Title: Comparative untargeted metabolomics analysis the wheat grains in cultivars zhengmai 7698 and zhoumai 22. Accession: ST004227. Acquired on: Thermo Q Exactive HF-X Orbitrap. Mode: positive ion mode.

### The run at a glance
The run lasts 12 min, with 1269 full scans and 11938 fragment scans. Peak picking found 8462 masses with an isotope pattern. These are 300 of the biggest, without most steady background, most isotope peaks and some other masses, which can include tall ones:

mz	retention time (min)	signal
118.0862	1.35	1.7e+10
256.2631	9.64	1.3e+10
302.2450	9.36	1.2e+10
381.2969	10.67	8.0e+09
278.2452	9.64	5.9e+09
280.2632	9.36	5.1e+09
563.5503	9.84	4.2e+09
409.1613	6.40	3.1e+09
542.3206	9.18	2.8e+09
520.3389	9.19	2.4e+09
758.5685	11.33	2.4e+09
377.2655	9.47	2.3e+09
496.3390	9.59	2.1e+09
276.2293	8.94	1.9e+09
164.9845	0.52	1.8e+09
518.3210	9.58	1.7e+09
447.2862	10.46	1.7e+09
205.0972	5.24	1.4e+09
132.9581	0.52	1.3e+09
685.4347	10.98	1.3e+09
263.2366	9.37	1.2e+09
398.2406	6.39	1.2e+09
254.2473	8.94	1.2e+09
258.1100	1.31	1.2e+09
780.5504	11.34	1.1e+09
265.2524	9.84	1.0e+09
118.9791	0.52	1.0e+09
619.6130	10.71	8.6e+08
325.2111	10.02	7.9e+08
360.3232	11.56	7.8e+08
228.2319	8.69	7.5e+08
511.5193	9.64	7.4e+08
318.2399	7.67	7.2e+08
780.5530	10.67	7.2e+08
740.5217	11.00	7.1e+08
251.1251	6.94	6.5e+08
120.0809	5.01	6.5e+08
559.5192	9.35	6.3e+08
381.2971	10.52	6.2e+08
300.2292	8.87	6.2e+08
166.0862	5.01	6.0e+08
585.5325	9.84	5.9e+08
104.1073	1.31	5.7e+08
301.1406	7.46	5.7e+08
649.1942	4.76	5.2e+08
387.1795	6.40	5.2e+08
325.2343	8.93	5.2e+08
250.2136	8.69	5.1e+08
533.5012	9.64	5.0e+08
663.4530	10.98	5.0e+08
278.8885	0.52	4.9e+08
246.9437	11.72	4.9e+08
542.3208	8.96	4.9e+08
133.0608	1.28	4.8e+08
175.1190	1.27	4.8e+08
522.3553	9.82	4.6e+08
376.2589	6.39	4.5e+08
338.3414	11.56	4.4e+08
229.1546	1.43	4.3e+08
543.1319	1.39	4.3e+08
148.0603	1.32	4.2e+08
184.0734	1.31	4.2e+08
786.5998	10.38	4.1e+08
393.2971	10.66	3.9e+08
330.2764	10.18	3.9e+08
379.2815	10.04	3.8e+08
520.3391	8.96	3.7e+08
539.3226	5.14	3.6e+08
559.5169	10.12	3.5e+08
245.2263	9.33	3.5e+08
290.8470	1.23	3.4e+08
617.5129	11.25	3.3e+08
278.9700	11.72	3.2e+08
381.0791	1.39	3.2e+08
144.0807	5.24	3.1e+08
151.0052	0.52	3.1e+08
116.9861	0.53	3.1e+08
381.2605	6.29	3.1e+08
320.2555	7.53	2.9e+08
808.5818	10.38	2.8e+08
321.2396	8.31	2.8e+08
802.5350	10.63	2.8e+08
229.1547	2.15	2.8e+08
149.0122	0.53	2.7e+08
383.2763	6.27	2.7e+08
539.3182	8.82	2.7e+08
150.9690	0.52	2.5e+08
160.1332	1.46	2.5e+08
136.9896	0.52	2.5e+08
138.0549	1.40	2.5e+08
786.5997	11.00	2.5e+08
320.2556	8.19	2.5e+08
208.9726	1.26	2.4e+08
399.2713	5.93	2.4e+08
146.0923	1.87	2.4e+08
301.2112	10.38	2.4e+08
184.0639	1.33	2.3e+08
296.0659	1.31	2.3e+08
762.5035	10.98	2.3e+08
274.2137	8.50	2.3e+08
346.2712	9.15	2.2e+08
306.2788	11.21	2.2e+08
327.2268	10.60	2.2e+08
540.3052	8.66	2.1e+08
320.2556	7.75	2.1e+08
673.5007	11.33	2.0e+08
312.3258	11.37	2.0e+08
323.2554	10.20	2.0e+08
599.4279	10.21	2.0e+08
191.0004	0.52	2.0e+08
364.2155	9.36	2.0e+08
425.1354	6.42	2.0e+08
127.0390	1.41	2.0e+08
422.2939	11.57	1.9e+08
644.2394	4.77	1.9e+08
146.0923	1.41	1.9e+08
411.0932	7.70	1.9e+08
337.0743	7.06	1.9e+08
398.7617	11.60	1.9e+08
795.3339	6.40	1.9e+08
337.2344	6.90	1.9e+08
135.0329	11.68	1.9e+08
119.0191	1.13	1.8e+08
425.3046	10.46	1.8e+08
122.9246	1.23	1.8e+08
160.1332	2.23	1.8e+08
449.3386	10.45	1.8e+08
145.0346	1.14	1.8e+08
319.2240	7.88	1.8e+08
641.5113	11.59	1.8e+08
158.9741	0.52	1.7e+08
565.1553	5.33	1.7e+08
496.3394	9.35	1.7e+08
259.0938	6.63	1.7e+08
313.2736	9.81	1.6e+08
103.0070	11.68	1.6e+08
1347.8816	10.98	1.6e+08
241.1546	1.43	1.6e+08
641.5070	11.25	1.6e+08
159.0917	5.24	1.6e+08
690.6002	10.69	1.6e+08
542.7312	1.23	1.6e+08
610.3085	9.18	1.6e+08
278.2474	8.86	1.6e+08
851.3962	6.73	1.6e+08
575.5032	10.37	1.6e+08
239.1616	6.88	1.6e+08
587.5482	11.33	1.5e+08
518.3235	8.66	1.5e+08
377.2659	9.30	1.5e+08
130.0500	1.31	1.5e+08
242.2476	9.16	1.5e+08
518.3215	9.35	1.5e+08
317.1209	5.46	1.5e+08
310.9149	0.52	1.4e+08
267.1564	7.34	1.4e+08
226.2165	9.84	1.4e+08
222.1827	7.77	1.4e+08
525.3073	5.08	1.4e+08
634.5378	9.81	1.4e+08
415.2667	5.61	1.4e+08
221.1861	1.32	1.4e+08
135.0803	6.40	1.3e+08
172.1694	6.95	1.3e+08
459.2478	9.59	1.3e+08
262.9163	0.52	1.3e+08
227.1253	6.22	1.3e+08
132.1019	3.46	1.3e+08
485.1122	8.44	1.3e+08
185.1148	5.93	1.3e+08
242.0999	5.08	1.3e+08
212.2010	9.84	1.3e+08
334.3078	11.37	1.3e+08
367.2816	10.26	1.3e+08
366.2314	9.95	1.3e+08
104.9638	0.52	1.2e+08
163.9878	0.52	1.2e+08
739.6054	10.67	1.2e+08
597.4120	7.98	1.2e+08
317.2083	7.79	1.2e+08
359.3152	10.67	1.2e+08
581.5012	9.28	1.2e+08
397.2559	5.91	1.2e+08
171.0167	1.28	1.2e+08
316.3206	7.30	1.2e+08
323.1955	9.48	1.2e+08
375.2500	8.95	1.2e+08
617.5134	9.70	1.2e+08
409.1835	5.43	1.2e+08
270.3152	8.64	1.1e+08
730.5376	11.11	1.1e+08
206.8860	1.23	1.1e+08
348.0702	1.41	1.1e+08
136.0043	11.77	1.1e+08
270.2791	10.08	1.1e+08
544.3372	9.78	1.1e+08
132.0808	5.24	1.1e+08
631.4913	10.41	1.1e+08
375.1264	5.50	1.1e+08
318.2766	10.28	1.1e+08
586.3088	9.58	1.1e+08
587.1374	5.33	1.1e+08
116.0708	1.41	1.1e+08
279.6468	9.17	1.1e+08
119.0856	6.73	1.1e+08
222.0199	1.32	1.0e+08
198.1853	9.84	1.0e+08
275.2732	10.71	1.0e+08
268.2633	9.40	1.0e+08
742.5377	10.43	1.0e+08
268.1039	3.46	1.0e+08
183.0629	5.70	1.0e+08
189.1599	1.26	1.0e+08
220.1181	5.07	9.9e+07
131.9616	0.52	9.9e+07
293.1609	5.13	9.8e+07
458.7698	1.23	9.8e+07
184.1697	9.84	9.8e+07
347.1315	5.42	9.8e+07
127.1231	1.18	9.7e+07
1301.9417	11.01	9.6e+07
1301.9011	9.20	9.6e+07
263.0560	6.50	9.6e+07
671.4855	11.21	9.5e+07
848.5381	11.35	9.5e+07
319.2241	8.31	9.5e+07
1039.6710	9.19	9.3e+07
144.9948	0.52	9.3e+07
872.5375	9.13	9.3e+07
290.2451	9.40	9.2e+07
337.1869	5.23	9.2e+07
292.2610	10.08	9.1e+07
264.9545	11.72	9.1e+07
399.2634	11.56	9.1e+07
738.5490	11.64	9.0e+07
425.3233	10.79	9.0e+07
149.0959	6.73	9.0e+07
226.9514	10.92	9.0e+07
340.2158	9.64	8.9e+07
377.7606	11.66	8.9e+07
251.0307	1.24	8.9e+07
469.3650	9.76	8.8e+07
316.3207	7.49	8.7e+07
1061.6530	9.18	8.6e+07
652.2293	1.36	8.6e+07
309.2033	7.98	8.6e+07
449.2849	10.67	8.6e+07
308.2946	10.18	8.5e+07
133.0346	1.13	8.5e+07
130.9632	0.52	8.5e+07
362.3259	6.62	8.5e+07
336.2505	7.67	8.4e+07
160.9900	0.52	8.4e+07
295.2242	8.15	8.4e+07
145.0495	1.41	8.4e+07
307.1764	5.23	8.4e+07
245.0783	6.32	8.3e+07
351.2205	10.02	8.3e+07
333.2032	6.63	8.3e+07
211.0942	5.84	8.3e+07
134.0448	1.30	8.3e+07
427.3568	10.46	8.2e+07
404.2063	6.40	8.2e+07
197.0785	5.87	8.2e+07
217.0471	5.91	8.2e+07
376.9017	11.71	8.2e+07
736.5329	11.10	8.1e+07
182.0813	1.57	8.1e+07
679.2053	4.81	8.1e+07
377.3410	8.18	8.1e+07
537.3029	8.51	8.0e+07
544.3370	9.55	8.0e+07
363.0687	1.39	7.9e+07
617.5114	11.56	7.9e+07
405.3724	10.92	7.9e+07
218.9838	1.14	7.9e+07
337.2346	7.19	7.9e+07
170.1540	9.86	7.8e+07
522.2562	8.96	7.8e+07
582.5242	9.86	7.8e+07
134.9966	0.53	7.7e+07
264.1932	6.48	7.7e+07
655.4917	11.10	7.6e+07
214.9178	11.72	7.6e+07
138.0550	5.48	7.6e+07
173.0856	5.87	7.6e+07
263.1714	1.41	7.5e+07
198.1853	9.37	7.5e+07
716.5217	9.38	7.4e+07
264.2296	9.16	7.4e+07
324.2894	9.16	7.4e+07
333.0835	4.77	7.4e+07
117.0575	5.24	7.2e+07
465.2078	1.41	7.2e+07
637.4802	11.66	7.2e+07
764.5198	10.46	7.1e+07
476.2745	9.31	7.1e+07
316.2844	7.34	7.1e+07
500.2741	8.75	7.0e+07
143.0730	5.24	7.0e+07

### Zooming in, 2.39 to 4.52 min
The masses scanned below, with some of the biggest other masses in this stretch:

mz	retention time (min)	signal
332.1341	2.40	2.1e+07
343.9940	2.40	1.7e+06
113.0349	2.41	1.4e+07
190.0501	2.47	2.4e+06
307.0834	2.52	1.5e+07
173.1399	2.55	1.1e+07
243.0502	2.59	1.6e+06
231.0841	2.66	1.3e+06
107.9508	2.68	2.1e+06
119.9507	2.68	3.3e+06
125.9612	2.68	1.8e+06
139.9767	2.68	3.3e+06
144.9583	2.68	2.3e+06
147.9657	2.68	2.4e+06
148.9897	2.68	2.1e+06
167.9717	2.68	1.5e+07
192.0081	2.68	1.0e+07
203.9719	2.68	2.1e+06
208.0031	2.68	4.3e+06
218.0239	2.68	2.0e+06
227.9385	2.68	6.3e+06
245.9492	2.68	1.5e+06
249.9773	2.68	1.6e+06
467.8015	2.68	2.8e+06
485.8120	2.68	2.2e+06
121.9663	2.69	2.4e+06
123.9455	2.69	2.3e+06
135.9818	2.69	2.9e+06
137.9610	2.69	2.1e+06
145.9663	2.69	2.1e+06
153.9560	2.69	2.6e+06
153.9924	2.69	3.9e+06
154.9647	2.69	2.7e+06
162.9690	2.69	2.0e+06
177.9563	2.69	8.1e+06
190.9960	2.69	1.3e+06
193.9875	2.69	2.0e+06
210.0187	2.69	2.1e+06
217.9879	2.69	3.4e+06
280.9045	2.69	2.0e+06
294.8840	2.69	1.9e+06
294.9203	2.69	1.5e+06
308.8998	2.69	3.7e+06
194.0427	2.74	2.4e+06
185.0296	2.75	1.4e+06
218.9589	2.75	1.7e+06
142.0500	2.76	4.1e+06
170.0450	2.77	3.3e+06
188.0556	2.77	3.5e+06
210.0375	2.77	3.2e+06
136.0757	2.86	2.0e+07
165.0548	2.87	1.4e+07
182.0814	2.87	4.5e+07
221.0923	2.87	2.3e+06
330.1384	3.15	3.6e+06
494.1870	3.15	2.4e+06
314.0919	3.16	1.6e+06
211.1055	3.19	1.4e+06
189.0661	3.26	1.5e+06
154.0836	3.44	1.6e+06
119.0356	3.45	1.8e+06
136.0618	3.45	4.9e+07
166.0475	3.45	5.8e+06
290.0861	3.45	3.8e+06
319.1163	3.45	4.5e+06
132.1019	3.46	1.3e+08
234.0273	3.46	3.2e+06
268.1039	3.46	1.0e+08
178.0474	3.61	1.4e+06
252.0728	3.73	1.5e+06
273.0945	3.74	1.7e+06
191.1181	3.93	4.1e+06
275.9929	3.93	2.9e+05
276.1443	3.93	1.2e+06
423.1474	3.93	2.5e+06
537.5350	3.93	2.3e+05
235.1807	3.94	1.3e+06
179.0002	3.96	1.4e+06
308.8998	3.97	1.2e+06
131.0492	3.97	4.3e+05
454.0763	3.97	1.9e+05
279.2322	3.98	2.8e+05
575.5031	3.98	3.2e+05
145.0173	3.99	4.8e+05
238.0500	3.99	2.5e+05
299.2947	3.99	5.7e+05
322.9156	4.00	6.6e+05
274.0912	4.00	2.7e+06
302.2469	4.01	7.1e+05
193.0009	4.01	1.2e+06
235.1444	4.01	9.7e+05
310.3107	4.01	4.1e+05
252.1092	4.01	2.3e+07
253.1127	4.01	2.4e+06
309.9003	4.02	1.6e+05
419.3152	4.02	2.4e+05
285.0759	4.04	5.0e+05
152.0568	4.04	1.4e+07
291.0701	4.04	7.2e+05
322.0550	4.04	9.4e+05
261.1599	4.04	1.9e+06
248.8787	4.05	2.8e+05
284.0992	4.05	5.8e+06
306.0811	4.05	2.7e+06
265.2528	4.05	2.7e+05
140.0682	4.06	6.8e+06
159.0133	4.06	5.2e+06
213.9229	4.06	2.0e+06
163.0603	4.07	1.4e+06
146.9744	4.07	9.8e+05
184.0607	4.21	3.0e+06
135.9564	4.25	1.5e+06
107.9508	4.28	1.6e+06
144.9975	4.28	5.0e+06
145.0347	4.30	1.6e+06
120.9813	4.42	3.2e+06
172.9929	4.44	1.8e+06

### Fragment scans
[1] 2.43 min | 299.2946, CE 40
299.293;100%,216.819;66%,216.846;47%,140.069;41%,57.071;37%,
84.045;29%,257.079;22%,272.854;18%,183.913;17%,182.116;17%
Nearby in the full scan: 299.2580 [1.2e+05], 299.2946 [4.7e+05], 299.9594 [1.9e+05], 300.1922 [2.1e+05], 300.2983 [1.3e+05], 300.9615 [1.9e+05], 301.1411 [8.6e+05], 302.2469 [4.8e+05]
Low-mass fragments fit 84.045 C4H6NO+, 57.071 C4H9+.

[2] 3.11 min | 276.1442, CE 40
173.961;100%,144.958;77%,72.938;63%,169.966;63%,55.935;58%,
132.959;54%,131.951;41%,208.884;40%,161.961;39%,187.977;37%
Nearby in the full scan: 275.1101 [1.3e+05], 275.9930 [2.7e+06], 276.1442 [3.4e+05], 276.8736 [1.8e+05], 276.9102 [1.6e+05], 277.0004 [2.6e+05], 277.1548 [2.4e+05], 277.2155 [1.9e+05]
Likely calcium adduct ion: CaC7H25N4O3Na+. (p = 0.53) The spectrum may be mixed.

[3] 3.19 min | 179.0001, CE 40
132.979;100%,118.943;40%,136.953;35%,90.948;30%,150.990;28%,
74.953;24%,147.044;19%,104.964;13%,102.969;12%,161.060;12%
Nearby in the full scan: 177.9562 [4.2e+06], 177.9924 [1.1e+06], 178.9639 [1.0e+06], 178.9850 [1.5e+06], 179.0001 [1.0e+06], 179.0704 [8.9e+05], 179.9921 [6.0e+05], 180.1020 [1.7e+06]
Likely inorganic or metal-containing ion. (p = 0.80) The spectrum may be mixed.

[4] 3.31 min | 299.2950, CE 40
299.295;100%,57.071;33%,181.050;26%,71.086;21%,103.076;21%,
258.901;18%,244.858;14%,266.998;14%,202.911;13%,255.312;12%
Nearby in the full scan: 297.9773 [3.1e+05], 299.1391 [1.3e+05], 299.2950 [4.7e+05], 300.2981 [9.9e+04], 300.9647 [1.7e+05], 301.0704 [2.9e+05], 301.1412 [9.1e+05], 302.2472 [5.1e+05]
Composition C19H39O2+; not identified further.

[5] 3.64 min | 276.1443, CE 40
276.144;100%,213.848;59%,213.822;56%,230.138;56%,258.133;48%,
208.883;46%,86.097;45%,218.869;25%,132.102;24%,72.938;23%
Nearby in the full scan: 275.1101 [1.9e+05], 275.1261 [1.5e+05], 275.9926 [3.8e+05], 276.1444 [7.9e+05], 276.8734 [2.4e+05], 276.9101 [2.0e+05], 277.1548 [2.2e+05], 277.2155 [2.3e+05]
Best ion formula, uncertain: C12H22NO6+.

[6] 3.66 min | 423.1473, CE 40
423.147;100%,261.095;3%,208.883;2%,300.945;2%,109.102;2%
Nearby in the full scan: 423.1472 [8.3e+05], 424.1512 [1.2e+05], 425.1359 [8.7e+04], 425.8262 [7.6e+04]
Best ion formula, uncertain: C15H28NaO12+. (p = 0.54).
Structure candidates for C15H28O12 [M+Na]+, most likely first:
CC(O)COC1OC(CO)C(OC2OC(CO)C(O)C(O)C2O)C(O)C1O 0.14
COCC(O)C1OC(CO)C(OC2OC(CO)C(O)C(O)C2O)C(O)C1O 0.03
not listed 0.83
Fragment ions:
423.147 precursor
261.095 C9H18NaO7+
109.102 C8H13+

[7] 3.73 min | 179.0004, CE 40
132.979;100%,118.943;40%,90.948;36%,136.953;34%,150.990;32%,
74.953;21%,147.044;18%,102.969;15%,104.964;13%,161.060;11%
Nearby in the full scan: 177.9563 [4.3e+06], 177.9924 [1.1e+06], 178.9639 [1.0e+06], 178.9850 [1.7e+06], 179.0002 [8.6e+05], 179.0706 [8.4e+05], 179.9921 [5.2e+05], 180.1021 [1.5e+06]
Likely inorganic or metal-containing ion. (p = 0.80) The spectrum may be mixed.

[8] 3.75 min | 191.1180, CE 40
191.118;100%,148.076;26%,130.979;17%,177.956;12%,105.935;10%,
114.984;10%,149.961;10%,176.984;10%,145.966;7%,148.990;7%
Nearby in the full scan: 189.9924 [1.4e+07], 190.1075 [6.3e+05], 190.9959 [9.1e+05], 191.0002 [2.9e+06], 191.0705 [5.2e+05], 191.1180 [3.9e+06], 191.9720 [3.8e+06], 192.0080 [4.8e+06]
Likely inorganic or metal-containing ion. (p = 0.80) The spectrum may be mixed.

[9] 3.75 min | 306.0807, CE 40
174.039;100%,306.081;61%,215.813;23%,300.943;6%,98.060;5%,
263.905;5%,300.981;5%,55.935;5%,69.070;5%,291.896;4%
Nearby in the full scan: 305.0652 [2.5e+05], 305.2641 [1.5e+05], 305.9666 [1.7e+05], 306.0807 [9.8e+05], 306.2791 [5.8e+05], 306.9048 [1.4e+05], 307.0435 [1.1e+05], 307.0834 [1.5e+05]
[M+Na]+ of C10H13N5O5; probably Guanosine, Nc1nc2c(ncn2C2OC(CO)C(O)C2O)c(=O)[nH]1 or a near isomer. (p = 0.72).
Structure candidates for C10H13N5O5 [M+Na]+, most likely first:
Guanosine, Nc1nc2c(ncn2C2OC(CO)C(O)C2O)c(=O)[nH]1 0.37
not listed 0.63
Fragment ions:
306.081 precursor
174.039 C5H5N5NaO+
98.060 C5H8NO+
69.070 C5H9+

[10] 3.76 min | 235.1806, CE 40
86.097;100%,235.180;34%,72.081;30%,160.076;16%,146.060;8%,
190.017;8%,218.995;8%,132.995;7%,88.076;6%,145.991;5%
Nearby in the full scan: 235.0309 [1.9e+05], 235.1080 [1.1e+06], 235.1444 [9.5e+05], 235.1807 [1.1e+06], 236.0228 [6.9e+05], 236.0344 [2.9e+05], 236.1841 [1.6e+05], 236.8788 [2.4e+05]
Likely formula C14H22N2O ([M+H]+, ion C14H23N2O+). (p = 0.89) Class: Benzene and substituted derivatives. The spectrum may be mixed.
Fragment ions:
235.180 precursor
88.076 C4H10NO+
86.097 C5H12N+
72.081 C4H10N+

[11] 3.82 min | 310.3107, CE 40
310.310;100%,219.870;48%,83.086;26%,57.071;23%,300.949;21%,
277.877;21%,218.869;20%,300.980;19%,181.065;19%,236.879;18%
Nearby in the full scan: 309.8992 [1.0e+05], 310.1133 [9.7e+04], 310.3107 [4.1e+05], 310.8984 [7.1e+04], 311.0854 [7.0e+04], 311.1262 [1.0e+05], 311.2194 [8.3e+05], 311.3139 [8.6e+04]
Best ion formula, uncertain: C20H40NO+. A better scan would help confirm this. Some main peaks are unassigned, so the spectrum may be mixed.

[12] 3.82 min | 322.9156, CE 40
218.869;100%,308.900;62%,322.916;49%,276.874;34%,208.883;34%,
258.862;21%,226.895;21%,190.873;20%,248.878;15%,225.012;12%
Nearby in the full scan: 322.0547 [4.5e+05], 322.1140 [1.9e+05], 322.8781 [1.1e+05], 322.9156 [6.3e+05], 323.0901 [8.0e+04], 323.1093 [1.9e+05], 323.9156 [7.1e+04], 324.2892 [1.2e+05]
Likely inorganic or metal-containing ion. (p = 0.80)

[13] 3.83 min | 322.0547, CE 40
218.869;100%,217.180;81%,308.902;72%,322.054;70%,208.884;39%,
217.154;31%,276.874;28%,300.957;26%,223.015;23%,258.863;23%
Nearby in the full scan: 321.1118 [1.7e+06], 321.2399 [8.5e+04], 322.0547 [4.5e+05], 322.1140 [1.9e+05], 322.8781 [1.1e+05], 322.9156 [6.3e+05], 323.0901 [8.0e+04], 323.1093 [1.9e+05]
Comes out with scan 9, and the two masses fit one molecule, C10H13N5O5, as [M+Na]+ there and [M+K]+ here. The ion is then C10H13KN5O5+.

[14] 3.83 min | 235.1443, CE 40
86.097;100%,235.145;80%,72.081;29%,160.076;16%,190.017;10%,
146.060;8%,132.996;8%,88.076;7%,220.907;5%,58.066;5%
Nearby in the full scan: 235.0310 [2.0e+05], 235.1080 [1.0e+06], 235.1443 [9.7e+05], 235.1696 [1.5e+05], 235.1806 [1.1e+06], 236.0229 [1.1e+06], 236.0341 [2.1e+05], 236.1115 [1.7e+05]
Tentatively CC(O)CNCCc1c[nH]c2ccc(O)cc12 or a related isomer (C13H18N2O2, [M+H]+). This spectrum alone may not be enough to confirm it. (p = 0.55) The spectrum may be mixed.
Structure candidates for C13H18N2O2 [M+H]+, most likely first:
CC(O)CNCCc1c[nH]c2ccc(O)cc12 0.38
CC(CO)NCCc1c[nH]c2ccc(O)cc12 0.03
not listed 0.59
Fragment ions:
235.145 precursor
160.076 C10H10NO+ (loss of C3H9NO)
146.060 C9H8NO+ (loss of C4H11NO)
88.076 C4H10NO+
86.097 C5H12N+
72.081 C4H10N+
58.066 C3H8N+

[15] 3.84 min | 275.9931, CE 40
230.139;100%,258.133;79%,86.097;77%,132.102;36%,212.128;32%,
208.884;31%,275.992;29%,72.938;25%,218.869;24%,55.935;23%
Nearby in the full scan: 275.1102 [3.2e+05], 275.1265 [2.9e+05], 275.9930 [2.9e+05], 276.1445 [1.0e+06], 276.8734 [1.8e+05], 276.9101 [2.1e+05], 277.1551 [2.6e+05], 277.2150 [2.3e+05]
Likely inorganic or metal-containing ion. A better scan would help confirm this. (p = 0.78) The spectrum may be mixed.

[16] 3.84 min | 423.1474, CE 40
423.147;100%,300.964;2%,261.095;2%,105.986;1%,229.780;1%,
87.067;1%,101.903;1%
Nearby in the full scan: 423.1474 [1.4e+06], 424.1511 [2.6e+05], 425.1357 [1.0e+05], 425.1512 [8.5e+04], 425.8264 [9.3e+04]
Best ion formula, uncertain: C15H28NaO12+. A better scan would help confirm this.

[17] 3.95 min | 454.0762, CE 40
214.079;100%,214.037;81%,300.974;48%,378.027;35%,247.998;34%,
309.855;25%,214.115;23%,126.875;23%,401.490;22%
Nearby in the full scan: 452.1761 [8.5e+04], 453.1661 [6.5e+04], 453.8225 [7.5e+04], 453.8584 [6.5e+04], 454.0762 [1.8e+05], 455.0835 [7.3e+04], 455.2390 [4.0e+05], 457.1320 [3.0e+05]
No annotation.

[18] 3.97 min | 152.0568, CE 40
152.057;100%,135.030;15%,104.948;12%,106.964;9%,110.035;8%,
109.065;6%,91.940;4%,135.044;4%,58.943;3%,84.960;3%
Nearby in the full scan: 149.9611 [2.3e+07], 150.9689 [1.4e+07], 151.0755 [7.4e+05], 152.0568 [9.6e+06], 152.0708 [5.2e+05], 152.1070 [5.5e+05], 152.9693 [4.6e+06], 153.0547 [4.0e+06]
Composition C5H6N5O+; not identified further.

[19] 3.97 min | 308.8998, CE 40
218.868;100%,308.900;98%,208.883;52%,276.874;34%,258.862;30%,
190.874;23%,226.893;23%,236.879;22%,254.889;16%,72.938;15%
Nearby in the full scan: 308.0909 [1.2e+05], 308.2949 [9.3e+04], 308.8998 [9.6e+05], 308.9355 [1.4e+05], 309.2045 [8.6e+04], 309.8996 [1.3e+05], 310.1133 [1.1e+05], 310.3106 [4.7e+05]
Likely inorganic or metal-containing ion. (p = 0.80)

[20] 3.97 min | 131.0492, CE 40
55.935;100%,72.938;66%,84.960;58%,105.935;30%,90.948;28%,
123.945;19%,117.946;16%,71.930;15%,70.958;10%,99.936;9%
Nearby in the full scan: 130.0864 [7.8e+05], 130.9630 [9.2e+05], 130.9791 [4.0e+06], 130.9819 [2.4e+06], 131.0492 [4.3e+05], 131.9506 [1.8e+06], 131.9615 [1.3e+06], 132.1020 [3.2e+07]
Likely inorganic or metal-containing ion. (p = 0.80) The spectrum may be mixed.

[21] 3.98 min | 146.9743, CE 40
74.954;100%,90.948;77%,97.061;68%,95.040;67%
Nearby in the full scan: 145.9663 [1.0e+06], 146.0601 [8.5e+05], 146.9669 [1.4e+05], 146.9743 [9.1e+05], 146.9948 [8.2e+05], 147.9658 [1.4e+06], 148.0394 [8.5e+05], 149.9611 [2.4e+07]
Likely inorganic or metal-containing ion. A better scan would help confirm this. (p = 0.78) The spectrum may be mixed.

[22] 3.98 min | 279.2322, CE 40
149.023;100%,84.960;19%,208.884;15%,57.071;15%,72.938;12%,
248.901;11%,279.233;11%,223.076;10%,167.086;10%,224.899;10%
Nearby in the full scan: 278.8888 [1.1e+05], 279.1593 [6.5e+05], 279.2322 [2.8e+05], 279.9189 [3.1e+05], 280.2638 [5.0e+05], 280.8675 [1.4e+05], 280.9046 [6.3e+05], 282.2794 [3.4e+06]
Best ion formula, uncertain: C18H31O2+. Some main peaks are unassigned, so the spectrum may be mixed. The spectrum may be mixed.

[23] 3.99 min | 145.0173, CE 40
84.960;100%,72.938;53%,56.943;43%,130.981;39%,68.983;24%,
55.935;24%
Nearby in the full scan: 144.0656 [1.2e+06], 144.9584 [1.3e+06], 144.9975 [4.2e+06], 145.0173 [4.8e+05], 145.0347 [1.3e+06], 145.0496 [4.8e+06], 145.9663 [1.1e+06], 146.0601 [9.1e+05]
Likely inorganic or metal-containing ion. (p = 0.80) The spectrum may be mixed.

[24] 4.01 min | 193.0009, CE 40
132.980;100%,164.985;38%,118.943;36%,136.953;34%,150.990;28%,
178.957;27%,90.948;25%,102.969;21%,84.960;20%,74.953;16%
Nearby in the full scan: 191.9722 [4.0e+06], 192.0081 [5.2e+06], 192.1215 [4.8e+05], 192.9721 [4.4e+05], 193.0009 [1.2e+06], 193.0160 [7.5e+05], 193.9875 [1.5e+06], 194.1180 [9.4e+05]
Likely inorganic or metal-containing ion. (p = 0.80) The spectrum may be mixed.

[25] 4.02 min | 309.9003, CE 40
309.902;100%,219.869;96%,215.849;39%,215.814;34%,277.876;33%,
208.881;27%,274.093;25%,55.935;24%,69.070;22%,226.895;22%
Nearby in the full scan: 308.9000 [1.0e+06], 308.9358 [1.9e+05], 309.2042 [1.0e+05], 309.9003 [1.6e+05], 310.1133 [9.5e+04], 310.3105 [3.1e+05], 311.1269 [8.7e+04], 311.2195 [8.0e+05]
Likely inorganic or metal-containing ion. (p = 0.65) The spectrum may be mixed.

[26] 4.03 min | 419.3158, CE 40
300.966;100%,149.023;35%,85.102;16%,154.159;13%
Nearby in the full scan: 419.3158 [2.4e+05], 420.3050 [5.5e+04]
Composition C26H43O4+; not identified further. Some main peaks are unassigned, so the spectrum may be mixed.

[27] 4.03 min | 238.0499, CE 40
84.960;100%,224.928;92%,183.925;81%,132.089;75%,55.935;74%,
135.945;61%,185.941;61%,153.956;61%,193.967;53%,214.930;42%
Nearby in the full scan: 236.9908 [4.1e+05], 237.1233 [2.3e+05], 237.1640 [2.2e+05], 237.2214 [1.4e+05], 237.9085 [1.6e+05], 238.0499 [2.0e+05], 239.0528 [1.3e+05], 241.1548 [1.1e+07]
Likely inorganic or metal-containing ion. (p = 0.65) The spectrum may be mixed.

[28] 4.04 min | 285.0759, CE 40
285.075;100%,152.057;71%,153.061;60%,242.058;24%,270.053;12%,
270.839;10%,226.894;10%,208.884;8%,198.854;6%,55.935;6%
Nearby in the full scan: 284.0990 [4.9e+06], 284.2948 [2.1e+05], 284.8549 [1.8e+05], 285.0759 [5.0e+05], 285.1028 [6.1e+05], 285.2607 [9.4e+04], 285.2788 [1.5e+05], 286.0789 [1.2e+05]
Best ion formula, uncertain: C16H13O5+. A better scan would help confirm this. Some main peaks are unassigned, so the spectrum may be mixed. The spectrum may be mixed.

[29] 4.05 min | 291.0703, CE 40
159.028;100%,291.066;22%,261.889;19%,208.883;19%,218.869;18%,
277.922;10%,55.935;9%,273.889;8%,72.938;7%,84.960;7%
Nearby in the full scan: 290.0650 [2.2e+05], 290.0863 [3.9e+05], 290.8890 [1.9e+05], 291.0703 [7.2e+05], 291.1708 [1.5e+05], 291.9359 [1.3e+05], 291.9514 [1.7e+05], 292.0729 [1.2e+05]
Likely Inosine, O=c1nc[nH]c2c1ncn2C1OC(CO)C(O)C1O (C10H12N4O5, [M+Na]+). (p = 0.79).
Structure candidates for C10H12N4O5 [M+Na]+, most likely first:
Inosine, O=c1nc[nH]c2c1ncn2C1OC(CO)C(O)C1O 0.79
not listed 0.21
Fragment ions:
159.028 C5H4N4NaO+

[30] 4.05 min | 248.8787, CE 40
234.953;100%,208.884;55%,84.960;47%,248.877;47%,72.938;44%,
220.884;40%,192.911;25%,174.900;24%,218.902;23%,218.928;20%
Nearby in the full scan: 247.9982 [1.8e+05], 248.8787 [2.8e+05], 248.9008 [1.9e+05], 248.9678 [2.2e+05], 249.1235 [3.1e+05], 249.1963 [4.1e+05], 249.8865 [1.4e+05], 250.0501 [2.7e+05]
Likely inorganic or metal-containing ion. (p = 0.80) The spectrum may be mixed.

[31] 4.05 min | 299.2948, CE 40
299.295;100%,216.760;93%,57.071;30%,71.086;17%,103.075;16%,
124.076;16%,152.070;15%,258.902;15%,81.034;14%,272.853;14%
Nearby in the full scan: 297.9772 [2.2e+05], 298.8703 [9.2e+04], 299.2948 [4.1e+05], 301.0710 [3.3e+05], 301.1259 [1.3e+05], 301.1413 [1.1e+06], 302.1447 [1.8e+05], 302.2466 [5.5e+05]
Best ion formula, uncertain: C19H39O2+.

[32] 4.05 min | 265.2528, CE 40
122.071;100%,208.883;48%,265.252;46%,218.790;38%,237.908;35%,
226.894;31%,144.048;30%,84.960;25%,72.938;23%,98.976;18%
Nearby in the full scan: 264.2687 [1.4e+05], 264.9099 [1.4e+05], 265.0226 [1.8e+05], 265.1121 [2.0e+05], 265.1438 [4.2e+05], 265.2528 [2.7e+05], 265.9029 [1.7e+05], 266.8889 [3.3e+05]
Best ion formula, uncertain: C18H33O+. This spectrum alone may not be enough to confirm it. Some main peaks are unassigned, so the spectrum may be mixed. The spectrum may be mixed.

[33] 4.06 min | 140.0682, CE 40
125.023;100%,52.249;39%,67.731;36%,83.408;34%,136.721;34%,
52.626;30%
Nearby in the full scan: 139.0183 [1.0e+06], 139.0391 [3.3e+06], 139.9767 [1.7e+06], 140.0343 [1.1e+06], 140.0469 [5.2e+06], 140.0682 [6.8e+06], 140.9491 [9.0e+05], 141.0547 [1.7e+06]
Composition C5H11NNaO2+; not identified further. May be an in-source fragment. Some main peaks are unassigned, so the spectrum may be mixed. The spectrum may be mixed.

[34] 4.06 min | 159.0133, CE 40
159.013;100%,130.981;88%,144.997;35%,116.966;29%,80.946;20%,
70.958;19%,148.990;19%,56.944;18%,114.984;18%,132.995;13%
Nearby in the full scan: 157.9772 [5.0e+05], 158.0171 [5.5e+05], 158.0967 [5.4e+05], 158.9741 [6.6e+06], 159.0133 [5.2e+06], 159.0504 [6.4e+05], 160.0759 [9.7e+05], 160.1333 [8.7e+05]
Likely inorganic or metal-containing ion. (p = 0.80) The spectrum may be mixed.

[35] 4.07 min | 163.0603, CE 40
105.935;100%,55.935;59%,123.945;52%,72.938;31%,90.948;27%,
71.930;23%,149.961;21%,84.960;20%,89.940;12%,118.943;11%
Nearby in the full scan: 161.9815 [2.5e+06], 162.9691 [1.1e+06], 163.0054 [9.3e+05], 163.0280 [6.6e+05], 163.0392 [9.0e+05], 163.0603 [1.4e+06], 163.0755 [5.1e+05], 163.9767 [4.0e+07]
Likely inorganic or metal-containing ion. (p = 0.80) The spectrum may be mixed.

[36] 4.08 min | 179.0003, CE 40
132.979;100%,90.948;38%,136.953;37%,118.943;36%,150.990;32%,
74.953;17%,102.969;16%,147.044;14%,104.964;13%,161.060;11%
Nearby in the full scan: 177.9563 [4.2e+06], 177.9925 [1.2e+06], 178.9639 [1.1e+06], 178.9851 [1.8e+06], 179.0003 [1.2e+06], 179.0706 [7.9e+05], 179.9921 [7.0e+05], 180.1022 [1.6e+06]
Likely inorganic or metal-containing ion. (p = 0.80) The spectrum may be mixed.

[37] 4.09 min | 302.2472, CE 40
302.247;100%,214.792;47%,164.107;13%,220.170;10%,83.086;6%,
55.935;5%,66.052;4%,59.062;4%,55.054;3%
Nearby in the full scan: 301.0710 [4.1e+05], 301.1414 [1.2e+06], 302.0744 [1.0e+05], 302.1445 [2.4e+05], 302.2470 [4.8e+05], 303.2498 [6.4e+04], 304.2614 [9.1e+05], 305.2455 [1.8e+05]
Best ion formula, uncertain: C20H32NO+. A better scan would help confirm this.

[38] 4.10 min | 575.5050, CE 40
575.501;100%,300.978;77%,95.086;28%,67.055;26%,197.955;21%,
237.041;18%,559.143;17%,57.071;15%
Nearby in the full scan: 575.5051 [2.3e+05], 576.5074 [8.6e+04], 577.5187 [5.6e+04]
Low-mass fragments fit 95.086 C7H11+, 67.055 C5H7+, 57.071 C4H9+.

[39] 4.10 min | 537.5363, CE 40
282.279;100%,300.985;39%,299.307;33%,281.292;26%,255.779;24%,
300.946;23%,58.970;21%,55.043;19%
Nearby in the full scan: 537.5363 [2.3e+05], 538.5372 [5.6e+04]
Tentatively N-[2-(hexadecanoylamino)ethyl]hexadecanamide, CCCCCCCCCCCCCCCC(=O)NCCNC(=O)CCCCCCCCCCCCCCC or a related isomer (C34H68N2O2, [M+H]+).

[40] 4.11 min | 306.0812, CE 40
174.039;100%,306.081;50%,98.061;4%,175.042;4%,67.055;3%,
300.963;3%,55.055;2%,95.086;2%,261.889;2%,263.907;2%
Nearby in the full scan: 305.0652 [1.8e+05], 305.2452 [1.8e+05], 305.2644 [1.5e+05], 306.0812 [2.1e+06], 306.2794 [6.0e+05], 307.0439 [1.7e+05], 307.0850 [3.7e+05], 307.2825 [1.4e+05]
[M+Na]+ of C10H13N5O5; probably Guanosine, Nc1nc2c(ncn2C2OC(CO)C(O)C2O)c(=O)[nH]1 or a near isomer. (p = 0.75). Class: Purine nucleosides.
Structure candidates for C10H13N5O5 [M+Na]+, most likely first:
Guanosine, Nc1nc2c(ncn2C2OC(CO)C(O)C2O)c(=O)[nH]1 0.38
not listed 0.62
Fragment ions:
306.081 precursor
174.039 C5H5N5NaO+
98.061 C5H8NO+

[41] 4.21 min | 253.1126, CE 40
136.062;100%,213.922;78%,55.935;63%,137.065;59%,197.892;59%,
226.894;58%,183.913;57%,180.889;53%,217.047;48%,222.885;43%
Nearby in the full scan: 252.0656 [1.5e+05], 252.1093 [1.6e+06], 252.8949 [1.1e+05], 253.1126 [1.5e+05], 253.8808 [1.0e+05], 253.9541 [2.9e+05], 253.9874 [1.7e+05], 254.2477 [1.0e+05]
Best ion formula, uncertain: C10H14N5O3+. The selected precursor is its M+1 isotope peak. The spectrum may be mixed.

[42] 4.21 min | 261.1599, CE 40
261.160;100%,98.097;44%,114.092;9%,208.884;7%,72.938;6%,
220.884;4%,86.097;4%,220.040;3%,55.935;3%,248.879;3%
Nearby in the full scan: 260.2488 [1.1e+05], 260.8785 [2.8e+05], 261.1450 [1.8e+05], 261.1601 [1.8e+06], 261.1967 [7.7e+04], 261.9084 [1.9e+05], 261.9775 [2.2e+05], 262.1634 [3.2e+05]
Formula candidates: C15H21N2O2+, score 0.37. Low-mass fragments fit 114.092 C6H12NO+, 98.097 C6H12N+, 86.097 C5H12N+.

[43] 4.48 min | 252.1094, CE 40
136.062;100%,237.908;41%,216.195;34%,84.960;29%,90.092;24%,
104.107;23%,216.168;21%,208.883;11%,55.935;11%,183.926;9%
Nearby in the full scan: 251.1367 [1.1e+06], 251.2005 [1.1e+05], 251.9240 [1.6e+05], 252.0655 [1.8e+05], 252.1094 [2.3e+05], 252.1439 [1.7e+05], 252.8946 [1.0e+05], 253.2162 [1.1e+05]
Composition C10H14N5O3+; not identified further. A better scan would help confirm this. The spectrum may be mixed.

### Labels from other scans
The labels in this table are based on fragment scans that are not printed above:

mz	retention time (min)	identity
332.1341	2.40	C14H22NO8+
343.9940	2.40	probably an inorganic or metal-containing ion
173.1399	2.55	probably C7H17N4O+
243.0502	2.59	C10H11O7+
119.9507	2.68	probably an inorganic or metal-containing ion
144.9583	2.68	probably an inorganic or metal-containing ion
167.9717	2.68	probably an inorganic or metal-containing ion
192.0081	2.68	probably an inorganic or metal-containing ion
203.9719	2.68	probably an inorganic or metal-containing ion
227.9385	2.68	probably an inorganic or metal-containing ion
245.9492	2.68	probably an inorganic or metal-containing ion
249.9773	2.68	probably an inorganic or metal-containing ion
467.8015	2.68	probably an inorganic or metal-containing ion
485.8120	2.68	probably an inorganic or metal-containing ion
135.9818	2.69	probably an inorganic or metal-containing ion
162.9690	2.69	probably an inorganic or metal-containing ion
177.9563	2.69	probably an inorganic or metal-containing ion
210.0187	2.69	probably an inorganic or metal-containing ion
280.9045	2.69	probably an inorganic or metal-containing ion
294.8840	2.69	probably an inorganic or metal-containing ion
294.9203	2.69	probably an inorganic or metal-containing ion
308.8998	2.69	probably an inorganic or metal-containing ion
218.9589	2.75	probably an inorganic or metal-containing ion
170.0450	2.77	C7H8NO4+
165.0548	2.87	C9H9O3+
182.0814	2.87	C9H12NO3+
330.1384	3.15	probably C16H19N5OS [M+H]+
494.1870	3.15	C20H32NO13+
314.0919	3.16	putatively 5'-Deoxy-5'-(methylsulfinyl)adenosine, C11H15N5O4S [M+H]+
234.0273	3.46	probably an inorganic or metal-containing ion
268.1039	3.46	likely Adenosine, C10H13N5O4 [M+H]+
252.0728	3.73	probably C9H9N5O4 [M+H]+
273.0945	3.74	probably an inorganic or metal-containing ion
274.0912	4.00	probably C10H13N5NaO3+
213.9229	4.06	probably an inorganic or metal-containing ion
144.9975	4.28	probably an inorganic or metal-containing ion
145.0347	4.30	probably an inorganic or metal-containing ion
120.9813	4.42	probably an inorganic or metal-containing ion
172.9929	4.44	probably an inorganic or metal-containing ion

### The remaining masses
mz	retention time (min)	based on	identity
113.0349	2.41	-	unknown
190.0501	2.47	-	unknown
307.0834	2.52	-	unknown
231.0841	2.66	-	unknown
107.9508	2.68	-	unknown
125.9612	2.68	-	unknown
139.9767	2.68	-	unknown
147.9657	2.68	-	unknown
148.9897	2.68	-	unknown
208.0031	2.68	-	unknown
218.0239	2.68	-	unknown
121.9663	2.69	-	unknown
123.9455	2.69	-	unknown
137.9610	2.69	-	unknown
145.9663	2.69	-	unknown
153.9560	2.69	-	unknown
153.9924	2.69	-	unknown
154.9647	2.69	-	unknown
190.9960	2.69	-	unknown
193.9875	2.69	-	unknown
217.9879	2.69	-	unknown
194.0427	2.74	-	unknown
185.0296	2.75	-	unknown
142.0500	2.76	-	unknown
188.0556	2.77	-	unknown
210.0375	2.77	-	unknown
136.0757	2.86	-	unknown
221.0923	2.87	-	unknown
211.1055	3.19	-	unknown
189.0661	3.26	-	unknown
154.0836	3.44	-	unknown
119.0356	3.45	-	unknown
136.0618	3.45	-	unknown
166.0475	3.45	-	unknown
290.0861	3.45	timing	probably [M+Na]+ of the molecule that gives 268.1039 (likely Adenosine)
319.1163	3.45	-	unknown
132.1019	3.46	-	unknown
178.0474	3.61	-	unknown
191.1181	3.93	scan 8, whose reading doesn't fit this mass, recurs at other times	unknown (perhaps background, or a peak's tail)
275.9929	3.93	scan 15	probably an inorganic or metal-containing ion
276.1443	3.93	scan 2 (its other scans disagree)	probably a calcium adduct ion
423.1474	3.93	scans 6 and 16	tentatively C15H28NaO12+
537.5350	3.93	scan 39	tentatively N-[2-(hexadecanoylamino)ethyl]hexadecanamide or an isomer, C34H68N2O2 [M+H]+, usually a lab contaminant
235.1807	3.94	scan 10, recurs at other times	probably C14H22N2O [M+H]+ (the spectrum may be mixed) (perhaps background, or a peak's tail)
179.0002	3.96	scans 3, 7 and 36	probably an inorganic or metal-containing ion
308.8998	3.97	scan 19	probably an inorganic or metal-containing ion
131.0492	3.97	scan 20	probably an inorganic or metal-containing ion
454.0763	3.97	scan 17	unknown
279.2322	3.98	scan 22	tentatively C18H31O2+ (the spectrum may be mixed)
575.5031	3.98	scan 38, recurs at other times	unknown (perhaps background, or a peak's tail)
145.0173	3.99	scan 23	probably an inorganic or metal-containing ion
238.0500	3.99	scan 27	probably an inorganic or metal-containing ion
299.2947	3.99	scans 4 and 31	probably C19H39O2+
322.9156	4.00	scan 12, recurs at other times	probably an inorganic or metal-containing ion (perhaps background, or a peak's tail)
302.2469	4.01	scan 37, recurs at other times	tentatively C20H32NO+ (perhaps background, or a peak's tail)
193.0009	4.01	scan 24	probably an inorganic or metal-containing ion
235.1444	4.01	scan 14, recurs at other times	tentatively CC(O)CNCCc1c[nH]c2ccc(O)cc12 or an isomer, C13H18N2O2 [M+H]+ (the spectrum may be mixed) (perhaps background, or a peak's tail)
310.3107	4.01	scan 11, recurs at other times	tentatively C20H40NO+ (the spectrum may be mixed) (perhaps background, or a peak's tail)
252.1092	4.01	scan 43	probably C10H14N5O3+ (the spectrum may be mixed)
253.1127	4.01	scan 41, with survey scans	probably an isotope peak of 252.1092
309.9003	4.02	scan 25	probably an inorganic or metal-containing ion
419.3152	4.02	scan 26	probably C26H43O4+ (the spectrum may be mixed)
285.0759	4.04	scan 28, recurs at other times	tentatively C16H13O5+ (the spectrum may be mixed) (perhaps background, or a peak's tail)
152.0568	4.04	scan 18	probably C5H6N5O+
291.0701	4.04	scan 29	likely Inosine, C10H12N4O5 [M+Na]+
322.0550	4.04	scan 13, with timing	probably [M+K]+ of the molecule that gives 306.0811 (likely Guanosine or an isomer)
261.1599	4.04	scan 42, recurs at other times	unknown (perhaps background, or a peak's tail)
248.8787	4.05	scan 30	probably an inorganic or metal-containing ion
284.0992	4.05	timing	probably [M+H]+ of the molecule that gives 306.0811 (likely Guanosine or an isomer)
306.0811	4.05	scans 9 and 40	likely Guanosine or an isomer, C10H13N5O5 [M+Na]+
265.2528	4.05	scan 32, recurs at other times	tentatively C18H33O+ (the spectrum may be mixed) (perhaps background, or a peak's tail)
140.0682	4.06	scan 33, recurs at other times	probably C5H11NNaO2+ (the spectrum may be mixed) (perhaps background, or a peak's tail)
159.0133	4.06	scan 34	probably an inorganic or metal-containing ion
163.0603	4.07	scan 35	probably an inorganic or metal-containing ion
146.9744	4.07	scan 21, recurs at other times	probably an inorganic or metal-containing ion (perhaps background, or a peak's tail)
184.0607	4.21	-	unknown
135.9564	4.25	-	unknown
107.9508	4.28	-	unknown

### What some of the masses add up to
- At 3.46 min, 2 masses probably come from one molecule, likely Adenosine (C10H13N5O4): 268.1039 [M+H]+ and 290.0861 [M+Na]+.
- At 4.05 min, 3 masses probably come from one molecule, likely Guanosine or an isomer (C10H13N5O5): 306.0811 [M+Na]+, 284.0992 [M+H]+ and 322.0550 [M+K]+.